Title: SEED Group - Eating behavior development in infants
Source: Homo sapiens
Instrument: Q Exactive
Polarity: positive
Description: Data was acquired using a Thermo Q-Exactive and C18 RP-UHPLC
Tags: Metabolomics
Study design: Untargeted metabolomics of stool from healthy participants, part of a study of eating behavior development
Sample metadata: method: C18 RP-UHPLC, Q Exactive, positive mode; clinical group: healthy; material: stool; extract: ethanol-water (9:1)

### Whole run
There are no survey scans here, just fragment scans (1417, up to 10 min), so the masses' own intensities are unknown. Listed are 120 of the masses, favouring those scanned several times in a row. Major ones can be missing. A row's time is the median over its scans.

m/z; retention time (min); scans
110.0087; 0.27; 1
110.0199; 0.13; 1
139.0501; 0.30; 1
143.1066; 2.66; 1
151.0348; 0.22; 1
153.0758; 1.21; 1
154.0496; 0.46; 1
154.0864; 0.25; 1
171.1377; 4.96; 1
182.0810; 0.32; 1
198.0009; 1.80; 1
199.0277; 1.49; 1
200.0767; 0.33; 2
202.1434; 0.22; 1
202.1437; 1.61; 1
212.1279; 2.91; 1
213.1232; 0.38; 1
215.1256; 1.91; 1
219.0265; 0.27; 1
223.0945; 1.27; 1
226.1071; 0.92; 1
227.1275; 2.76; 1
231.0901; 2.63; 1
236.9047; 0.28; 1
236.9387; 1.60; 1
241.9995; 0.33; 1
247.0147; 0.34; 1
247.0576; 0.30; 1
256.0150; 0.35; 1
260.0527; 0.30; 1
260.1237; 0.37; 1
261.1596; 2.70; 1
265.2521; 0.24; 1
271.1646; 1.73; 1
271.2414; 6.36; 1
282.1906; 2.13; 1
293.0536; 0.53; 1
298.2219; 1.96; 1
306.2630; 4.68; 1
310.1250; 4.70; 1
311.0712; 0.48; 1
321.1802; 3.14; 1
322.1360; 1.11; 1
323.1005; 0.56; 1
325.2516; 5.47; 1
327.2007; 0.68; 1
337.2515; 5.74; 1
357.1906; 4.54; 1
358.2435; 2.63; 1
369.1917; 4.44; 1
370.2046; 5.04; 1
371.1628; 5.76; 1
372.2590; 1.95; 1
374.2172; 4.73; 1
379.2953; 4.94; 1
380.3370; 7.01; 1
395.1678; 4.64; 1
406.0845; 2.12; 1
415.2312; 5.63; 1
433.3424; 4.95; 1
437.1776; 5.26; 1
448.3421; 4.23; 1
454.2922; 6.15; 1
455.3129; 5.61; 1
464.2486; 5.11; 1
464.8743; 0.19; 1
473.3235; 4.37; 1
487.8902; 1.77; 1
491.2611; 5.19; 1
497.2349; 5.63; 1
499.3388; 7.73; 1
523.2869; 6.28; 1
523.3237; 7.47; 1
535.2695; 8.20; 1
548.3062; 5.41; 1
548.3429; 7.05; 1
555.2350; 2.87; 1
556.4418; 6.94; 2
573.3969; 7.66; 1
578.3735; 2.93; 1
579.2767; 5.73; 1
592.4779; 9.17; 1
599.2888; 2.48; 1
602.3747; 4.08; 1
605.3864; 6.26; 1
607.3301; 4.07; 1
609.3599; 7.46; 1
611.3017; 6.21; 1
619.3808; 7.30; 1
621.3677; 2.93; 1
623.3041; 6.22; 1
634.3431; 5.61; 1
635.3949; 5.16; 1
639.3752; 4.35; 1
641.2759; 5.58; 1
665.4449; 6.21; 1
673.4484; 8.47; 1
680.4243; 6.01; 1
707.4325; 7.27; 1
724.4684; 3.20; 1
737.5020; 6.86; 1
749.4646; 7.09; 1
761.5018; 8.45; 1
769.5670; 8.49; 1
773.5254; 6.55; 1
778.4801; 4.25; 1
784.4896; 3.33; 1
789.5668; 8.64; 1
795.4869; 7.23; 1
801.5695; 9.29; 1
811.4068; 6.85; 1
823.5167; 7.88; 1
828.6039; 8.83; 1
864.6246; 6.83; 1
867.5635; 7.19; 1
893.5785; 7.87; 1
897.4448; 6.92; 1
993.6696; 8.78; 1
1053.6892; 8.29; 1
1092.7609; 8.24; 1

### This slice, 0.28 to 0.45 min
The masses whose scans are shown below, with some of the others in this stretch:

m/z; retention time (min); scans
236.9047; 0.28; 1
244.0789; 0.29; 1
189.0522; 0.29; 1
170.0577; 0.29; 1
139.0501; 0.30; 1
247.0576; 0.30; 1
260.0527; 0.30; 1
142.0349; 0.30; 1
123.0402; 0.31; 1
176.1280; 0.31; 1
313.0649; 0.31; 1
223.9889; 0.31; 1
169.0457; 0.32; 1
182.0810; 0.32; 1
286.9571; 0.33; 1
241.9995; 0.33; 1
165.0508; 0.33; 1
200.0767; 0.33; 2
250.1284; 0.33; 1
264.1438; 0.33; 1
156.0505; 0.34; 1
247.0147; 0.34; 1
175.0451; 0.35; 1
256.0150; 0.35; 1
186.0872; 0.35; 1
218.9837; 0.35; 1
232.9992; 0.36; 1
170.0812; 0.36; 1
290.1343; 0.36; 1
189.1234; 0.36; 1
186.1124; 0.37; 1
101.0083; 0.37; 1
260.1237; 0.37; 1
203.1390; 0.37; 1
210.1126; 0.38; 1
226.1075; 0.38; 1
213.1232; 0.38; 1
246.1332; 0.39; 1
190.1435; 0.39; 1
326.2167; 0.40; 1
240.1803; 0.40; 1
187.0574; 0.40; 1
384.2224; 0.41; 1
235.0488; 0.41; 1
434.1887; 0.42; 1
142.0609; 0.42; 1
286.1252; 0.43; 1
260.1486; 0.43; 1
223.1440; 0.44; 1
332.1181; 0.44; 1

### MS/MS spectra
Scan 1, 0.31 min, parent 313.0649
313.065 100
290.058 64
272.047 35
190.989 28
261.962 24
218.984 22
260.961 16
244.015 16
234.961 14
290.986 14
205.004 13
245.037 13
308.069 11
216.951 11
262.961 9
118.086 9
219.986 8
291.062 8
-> By mass alone: 118.086 C5H12NO2+. No formula scored well. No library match.

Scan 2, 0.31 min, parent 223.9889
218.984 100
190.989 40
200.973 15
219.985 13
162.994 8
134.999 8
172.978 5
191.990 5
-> Likely metal adduct ion.

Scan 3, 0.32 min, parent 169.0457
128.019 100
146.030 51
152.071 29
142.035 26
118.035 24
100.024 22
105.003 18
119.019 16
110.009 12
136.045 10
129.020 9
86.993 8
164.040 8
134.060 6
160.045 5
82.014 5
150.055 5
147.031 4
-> Reads as magnesium adduct ion (MgC5H9N2O3+).

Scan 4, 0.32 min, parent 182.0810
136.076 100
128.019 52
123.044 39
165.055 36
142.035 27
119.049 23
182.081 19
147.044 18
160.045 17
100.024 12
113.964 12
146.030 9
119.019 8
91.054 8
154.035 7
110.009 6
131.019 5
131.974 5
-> [M+H]+ of C9H11NO3, probably Tyrosine, NC(Cc1ccc(O)cc1)C(=O)O.
Peak formulas, by exact mass: 91.054: C7H7+ benzyl/tropylium; 119.049: C8H7O+ (loss of CH5NO2); 123.044: C7H7O2+ (loss of C2H5NO); 136.076: C8H10NO+ tyrosine immonium; 147.044: C9H7O2+ (loss of H2O + NH3); 165.055: C9H9O3+ (loss of NH3); 182.081: precursor
Structure candidates for C9H11NO3 [M+H]+, most likely first: 85% Tyrosine, NC(Cc1ccc(O)cc1)C(=O)O; 15% something else

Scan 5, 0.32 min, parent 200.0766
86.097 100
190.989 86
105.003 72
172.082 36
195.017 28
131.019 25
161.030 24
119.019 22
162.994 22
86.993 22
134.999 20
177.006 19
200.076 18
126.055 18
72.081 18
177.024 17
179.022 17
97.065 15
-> Mass differences fit CO to 172.082. No formula scored well. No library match.

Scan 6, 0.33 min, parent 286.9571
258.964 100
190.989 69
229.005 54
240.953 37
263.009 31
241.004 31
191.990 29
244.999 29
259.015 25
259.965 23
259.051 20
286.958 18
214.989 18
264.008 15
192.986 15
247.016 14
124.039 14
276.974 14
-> Mass differences fit CO to 258.964, CH2O2 to 240.953. No formula scored well. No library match.

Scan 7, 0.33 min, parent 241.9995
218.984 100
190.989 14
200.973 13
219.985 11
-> Likely inorganic or metal-containing ion.

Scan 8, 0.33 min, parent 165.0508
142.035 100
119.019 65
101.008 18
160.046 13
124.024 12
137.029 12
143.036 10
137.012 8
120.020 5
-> Reads as magnesium adduct ion (MgC6H9N2O2+).

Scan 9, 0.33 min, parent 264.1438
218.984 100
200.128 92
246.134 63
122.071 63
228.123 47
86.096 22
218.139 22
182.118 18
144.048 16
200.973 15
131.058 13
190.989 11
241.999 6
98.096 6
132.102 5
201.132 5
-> Likely formula C11H21NO6 ([M+H]+, ion C11H22NO6+).
Peak formulas, by exact mass: 86.096: C5H12N+ (loss of C6H10O6); 98.096: C6H12N+ (loss of C5H10O6); 132.102: C6H14NO2+ (loss of C5H8O4); 182.118: C10H16NO2+; 200.128: C10H18NO3+ (loss of CH2O2 + H2O); 218.139: C10H20NO4+ (loss of CH2O2); 228.123: C11H18NO4+ (loss of 2 H2O); 246.134: C11H20NO5+ (loss of H2O)
Structure candidates for C11H21NO6 [M+H]+, most likely first: 19% CC(C)CC(NCC(=O)C(O)C(O)CO)C(=O)O; 6% CC(C)CC(NCC1(O)OCC(O)C1O)C(=O)O (in silico); 75% something else

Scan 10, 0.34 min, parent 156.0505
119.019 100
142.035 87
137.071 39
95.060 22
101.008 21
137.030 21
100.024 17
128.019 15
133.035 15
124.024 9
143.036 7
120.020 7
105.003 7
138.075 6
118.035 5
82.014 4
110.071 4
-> Reads as magnesium adduct ion (MgC5H10NO3+).

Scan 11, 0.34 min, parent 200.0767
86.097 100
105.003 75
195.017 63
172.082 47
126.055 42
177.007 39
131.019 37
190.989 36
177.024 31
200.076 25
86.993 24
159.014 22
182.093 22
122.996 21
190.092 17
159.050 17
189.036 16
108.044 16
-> Mass differences fit CO to 172.082. No formula scored well. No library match.

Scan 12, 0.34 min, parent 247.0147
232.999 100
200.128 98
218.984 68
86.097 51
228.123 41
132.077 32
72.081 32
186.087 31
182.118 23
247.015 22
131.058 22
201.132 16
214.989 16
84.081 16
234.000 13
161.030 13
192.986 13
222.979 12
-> Mass differences fit C2H4 to 218.984, CH4O to 214.989. No formula scored well. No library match.

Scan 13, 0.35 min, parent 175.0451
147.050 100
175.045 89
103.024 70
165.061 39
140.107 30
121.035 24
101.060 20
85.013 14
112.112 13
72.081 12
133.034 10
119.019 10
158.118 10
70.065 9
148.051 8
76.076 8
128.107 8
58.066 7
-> Mass differences fit CO to 147.050, C2H2O to 133.034. No formula scored well. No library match.

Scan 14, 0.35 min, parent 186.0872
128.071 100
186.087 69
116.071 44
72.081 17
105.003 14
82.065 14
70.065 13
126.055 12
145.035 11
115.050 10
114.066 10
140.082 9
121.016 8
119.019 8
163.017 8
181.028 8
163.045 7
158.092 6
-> Ion formula probably C7H12N3O3+.
Peak formulas, by exact mass: 70.065: C4H8N+ (loss of C3H4N2O3); 72.081: C4H10N+ (loss of C3H2N2O3); 82.065: C5H8N+ (loss of C2H4N2O3); 114.066: C4H8N3O+ (loss of C3H4O2); 115.050: C4H7N2O2+ (loss of C3H5NO); 116.071: C5H10NO2+ (loss of C2H2N2O); 126.055: C6H8NO2+ (loss of CH4N2O); 128.071: C6H10NO2+ (loss of CH2N2O); 140.082: C6H10N3O+ (loss of CH2O2); 158.092: C6H12N3O2+ (loss of CO); 186.087: precursor

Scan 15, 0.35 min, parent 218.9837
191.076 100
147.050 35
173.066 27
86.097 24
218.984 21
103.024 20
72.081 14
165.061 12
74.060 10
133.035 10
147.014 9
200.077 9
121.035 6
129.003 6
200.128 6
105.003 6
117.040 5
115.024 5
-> Ion formula probably C7H4N2NaO3S+. The call may need more than this one scan. Much of the strong signal is not assigned to this ion.

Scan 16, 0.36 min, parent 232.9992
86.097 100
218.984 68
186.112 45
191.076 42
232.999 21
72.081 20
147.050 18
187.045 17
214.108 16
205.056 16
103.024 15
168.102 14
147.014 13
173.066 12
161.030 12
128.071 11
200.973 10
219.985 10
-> No formula scored well. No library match.

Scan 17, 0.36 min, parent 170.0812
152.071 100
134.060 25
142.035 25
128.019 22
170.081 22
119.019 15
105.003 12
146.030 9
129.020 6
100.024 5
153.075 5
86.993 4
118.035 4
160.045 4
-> Likely formula C8H11NO3 ([M+H]+, ion C8H12NO3+). This scan alone may not settle the call.
Peak formulas, by exact mass: 134.060: C8H8NO+ (loss of 2 H2O); 152.071: C8H10NO2+ (loss of H2O); 170.081: precursor

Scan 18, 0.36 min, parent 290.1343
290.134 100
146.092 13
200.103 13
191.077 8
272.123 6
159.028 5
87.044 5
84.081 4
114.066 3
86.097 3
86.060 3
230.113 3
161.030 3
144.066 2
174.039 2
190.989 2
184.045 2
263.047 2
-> Composition C11H20N3O6+; not identified further. This scan alone may not settle the call.
Peak formulas, by exact mass: 84.081: C5H10N+; 86.060: C4H8NO+; 86.097: C5H12N+; 87.044: C4H7O2+; 114.066: C4H8N3O+ (loss of C7H12O5); 144.066: C6H10NO3+ (loss of C5H10N2O3); 146.092: C5H12N3O2+ (loss of C6H8O4); 159.028: C6H7O5+ (loss of C5H13N3O); 200.103: C8H14N3O3+ (loss of C3H6O3); 230.113: C9H16N3O4+ (loss of C2H4O2); 272.123: C11H18N3O5+ (loss of H2O); 290.134: precursor

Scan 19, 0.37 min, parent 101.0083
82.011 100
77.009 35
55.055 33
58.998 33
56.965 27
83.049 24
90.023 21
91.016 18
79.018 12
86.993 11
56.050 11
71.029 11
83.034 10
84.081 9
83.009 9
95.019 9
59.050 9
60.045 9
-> Mass differences fit C2H2O to 58.998. No formula scored well. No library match.

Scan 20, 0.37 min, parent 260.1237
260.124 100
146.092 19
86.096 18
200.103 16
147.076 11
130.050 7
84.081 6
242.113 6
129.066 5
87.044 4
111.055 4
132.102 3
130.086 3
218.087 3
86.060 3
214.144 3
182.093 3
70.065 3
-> Composition C10H18N3O5+; not identified further.
Peak formulas, by exact mass: 70.065: C4H8N+ (loss of C6H10N2O5); 84.081: C5H10N+ (loss of C5H8N2O5); 86.060: C4H8NO+ (loss of C6H10N2O4); 86.096: C5H12N+ (loss of C5H6N2O5); 87.044: C4H7O2+ (loss of C6H11N3O3); 111.055: C5H7N2O+ (loss of C5H11NO4); 129.066: C5H9N2O2+ (loss of C5H9NO3); 130.050: C5H8NO3+ (loss of C5H10N2O2); 130.086: C6H12NO2+ (loss of C4H6N2O3); 132.102: C6H14NO2+ (loss of C4H4N2O3); 146.092: C5H12N3O2+ (loss of C5H6O3); 147.076: C5H11N2O3+ (loss of C5H7NO2); 182.093: C8H12N3O2+ (loss of C2H6O3); 200.103: C8H14N3O3+ (loss of C2H4O2); 242.113: C10H16N3O4+ (loss of H2O); 260.124: precursor

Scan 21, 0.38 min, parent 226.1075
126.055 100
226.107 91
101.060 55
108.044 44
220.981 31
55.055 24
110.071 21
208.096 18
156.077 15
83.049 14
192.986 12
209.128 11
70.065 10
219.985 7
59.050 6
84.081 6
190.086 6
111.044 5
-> Likely formula C11H15NO4 ([M+H]+, ion C11H16NO4+).
Peak formulas, by exact mass: 55.055: C4H7+ (loss of C7H9NO4); 59.050: C3H7O+ (loss of C8H9NO3); 70.065: C4H8N+ (loss of C7H8O4); 83.049: C5H7O+ (loss of C6H9NO3); 84.081: C5H10N+ (loss of C6H6O4); 101.060: C5H9O2+ (loss of C6H7NO2); 108.044: C6H6NO+ (loss of C5H10O3); 111.044: C6H7O2+ (loss of C5H9NO2); 126.055: C6H8NO2+ (loss of C5H8O2); 190.086: C11H12NO2+ (loss of 2 H2O); 208.096: C11H14NO3+ (loss of H2O); 226.107: precursor

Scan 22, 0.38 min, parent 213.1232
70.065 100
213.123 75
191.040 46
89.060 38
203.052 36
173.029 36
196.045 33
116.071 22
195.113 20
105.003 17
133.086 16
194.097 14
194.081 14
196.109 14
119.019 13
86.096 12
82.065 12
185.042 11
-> Likely formula C10H16N2O3 ([M+H]+, ion C10H17N2O3+).

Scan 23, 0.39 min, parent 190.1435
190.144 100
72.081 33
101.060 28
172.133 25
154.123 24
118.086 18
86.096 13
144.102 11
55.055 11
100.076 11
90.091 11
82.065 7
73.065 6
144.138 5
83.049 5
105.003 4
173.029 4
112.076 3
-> Likely formula C9H19NO3 ([M+H]+, ion C9H20NO3+).
Peak formulas, by exact mass: 55.055: C4H7+ (loss of C5H13NO3); 72.081: C4H10N+ (loss of C5H10O3); 73.065: C4H9O+ (loss of C5H11NO2); 82.065: C5H8N+; 83.049: C5H7O+; 86.096: C5H12N+ (loss of C4H8O3); 90.091: C4H12NO+ (loss of C5H8O2); 100.076: C5H10NO+ (loss of C4H10O2); 101.060: C5H9O2+ (loss of C4H11NO); 112.076: C6H10NO+; 118.086: C5H12NO2+ (loss of C4H8O); 144.102: C7H14NO2+ (loss of C2H6O); 144.138: C8H18NO+ (loss of CH2O2); 154.123: C9H16NO+ (loss of 2 H2O); 172.133: C9H18NO2+ (loss of H2O); 190.144: precursor
Structure candidates for C9H19NO3 [M+H]+, most likely first: 8% CC(O)C(C)NCCCCC(=O)O (in silico); 7% 5-(4-hydroxybutylamino)pentanoic acid, O=C(O)CCCCNCCCCO; 85% something else

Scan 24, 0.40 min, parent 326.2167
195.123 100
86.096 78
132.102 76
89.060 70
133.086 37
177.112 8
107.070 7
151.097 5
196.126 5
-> Ion formula probably C14H32NO7+. Another ion of the same compound would help confirm this.
Peak formulas, by exact mass: 86.096: C5H12N+; 89.060: C4H9O2+; 107.070: C4H11O3+; 132.102: C6H14NO2+ (loss of C8H18O5); 151.097: C6H15O4+ (loss of C8H17NO3); 177.112: C8H17O4+ (loss of C6H15NO3); 195.123: C8H19O5+ (loss of C6H13NO2)

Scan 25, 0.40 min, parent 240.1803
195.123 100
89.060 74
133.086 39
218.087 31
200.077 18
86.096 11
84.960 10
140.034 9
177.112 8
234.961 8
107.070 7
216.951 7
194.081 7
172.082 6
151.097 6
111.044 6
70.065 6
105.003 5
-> Tentatively 3,6,9,12-Tetraoxatetradecan-1-ol, CCOCCOCCOCCOCCO (C10H22O5, [M+NH4]+).
Peak formulas, by exact mass: 89.060: C4H9O2+; 107.070: C4H11O3+ (loss of C6H15NO2); 111.044: C6H7O2+; 151.097: C6H15O4+ (loss of C4H11NO); 177.112: C8H17O4+; 195.123: C8H19O5+ (loss of C2H7N)
Structure candidates for C10H22O5 [M+NH4]+, most likely first: 69% 3,6,9,12-Tetraoxatetradecan-1-ol, CCOCCOCCOCCOCCO; 31% something else

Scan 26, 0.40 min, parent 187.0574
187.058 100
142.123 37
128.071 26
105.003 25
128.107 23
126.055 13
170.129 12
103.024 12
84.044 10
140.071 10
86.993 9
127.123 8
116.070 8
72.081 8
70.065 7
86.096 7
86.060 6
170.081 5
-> By mass alone: 84.044 C4H6NO+. Often a marker: 84.044 (glutamate or glutamine fragment); isomers are possible. No formula scored well. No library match.

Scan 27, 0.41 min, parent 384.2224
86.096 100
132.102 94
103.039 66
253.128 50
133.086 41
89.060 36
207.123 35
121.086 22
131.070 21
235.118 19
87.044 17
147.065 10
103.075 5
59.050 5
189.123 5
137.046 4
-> Ranked ion formulas (unconfirmed): C16H34NO9+, score 0.78. Under C16H34NO9+: fragments: 253.128 C10H21O7+, 235.118 C10H19O6+, 207.123 C9H19O5+, 147.065 C6H11O4+, 131.070 C6H11O3+, 121.086 C5H13O3+, 103.075 C5H11O2+, 103.039 C4H7O3+, 89.060 C4H9O2+, 87.044 C4H7O2+, 59.050 C3H7O+. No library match.

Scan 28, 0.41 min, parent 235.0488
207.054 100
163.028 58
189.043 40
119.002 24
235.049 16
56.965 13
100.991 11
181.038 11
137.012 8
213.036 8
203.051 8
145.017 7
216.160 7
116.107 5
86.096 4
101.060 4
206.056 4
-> Likely metal adduct ion.

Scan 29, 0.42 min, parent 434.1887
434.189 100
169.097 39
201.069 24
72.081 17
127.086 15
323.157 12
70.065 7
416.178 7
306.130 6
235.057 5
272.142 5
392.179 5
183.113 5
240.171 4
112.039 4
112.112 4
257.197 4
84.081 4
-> Likely formula C17H31N5O4S2 ([M+H]+, ion C17H32N5O4S2+). Class: Carboxylic acids and derivatives.
Peak formulas, by exact mass: 70.065: C4H8N+; 72.081: C4H10N+; 84.081: C5H10N+; 112.039: C5H6NO2+; 112.112: C7H14N+; 127.086: C6H11N2O+; 169.097: C8H13N2O2+; 183.113: C9H15N2O2+; 240.171: C12H22N3O2+ (loss of C5H10N2O2S2); 257.197: C12H25N4O2+ (loss of C5H7NO2S2); 272.142: C12H22N3O2S+ (loss of C5H10N2O2S); 306.130: C12H24N3O2S2+ (loss of C5H8N2O2); 323.157: C12H27N4O2S2+ (loss of C5H5NO2); 392.179: C15H30N5O3S2+ (loss of C2H2O); 416.178: C17H30N5O3S2+ (loss of H2O); 434.189: precursor

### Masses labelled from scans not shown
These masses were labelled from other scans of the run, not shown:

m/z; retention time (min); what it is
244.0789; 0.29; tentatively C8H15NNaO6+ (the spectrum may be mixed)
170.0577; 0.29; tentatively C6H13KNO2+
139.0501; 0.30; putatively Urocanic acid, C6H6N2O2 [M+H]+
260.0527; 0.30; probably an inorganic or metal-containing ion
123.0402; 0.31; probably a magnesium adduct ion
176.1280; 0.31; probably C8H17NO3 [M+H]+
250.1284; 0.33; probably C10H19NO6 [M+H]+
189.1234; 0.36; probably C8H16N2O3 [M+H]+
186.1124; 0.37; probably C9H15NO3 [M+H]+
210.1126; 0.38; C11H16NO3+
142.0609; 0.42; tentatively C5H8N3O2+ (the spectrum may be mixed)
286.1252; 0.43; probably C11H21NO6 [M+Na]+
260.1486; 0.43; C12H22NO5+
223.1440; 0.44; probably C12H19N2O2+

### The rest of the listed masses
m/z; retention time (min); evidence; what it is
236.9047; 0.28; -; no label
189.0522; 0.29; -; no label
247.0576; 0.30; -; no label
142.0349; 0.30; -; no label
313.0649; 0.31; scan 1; no label
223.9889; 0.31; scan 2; probably a metal adduct ion
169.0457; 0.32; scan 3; probably a magnesium adduct ion
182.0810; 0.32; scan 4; likely Tyrosine, C9H11NO3 [M+H]+
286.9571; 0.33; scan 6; no label
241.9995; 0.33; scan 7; probably an inorganic or metal-containing ion
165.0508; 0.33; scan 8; probably a magnesium adduct ion
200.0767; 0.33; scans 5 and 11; no label
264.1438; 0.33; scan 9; probably C11H21NO6 [M+H]+
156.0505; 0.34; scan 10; probably a magnesium adduct ion
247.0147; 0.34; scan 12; no label
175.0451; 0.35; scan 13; no label
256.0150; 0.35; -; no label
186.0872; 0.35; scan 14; tentatively C7H12N3O3+
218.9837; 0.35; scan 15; tentatively C7H4N2NaO3S+ (the spectrum may be mixed)
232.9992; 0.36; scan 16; no label
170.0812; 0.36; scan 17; probably C8H11NO3 [M+H]+
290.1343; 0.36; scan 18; probably C11H20N3O6+
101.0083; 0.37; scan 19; no label
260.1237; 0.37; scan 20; C10H18N3O5+
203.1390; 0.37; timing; probably [M+NH4]+ of the molecule that gives 186.1124 (C9H15NO3)
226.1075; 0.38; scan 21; probably C11H15NO4 [M+H]+
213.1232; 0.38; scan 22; probably C10H16N2O3 [M+H]+
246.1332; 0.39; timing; probably [M+H-H2O]+ of the molecule that gives 264.1438 (C11H21NO6)
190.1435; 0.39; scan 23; probably C9H19NO3 [M+H]+
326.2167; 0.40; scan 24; tentatively C14H32NO7+
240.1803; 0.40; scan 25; tentatively 3,6,9,12-Tetraoxatetradecan-1-ol, C10H22O5 [M+NH4]+, usually a lab contaminant
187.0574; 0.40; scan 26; no label
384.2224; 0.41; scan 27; no label
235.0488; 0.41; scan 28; probably a metal adduct ion
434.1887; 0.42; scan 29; probably C17H31N5O4S2 [M+H]+
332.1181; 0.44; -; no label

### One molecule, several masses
- At 0.33 min, 2 masses probably come from one molecule, C11H21NO6: 264.1438 [M+H]+ and 246.1332 [M+H-H2O]+.
- At 0.37 min, 2 masses probably come from one molecule, C9H15NO3: 186.1124 [M+H]+ and 203.1390 [M+NH4]+.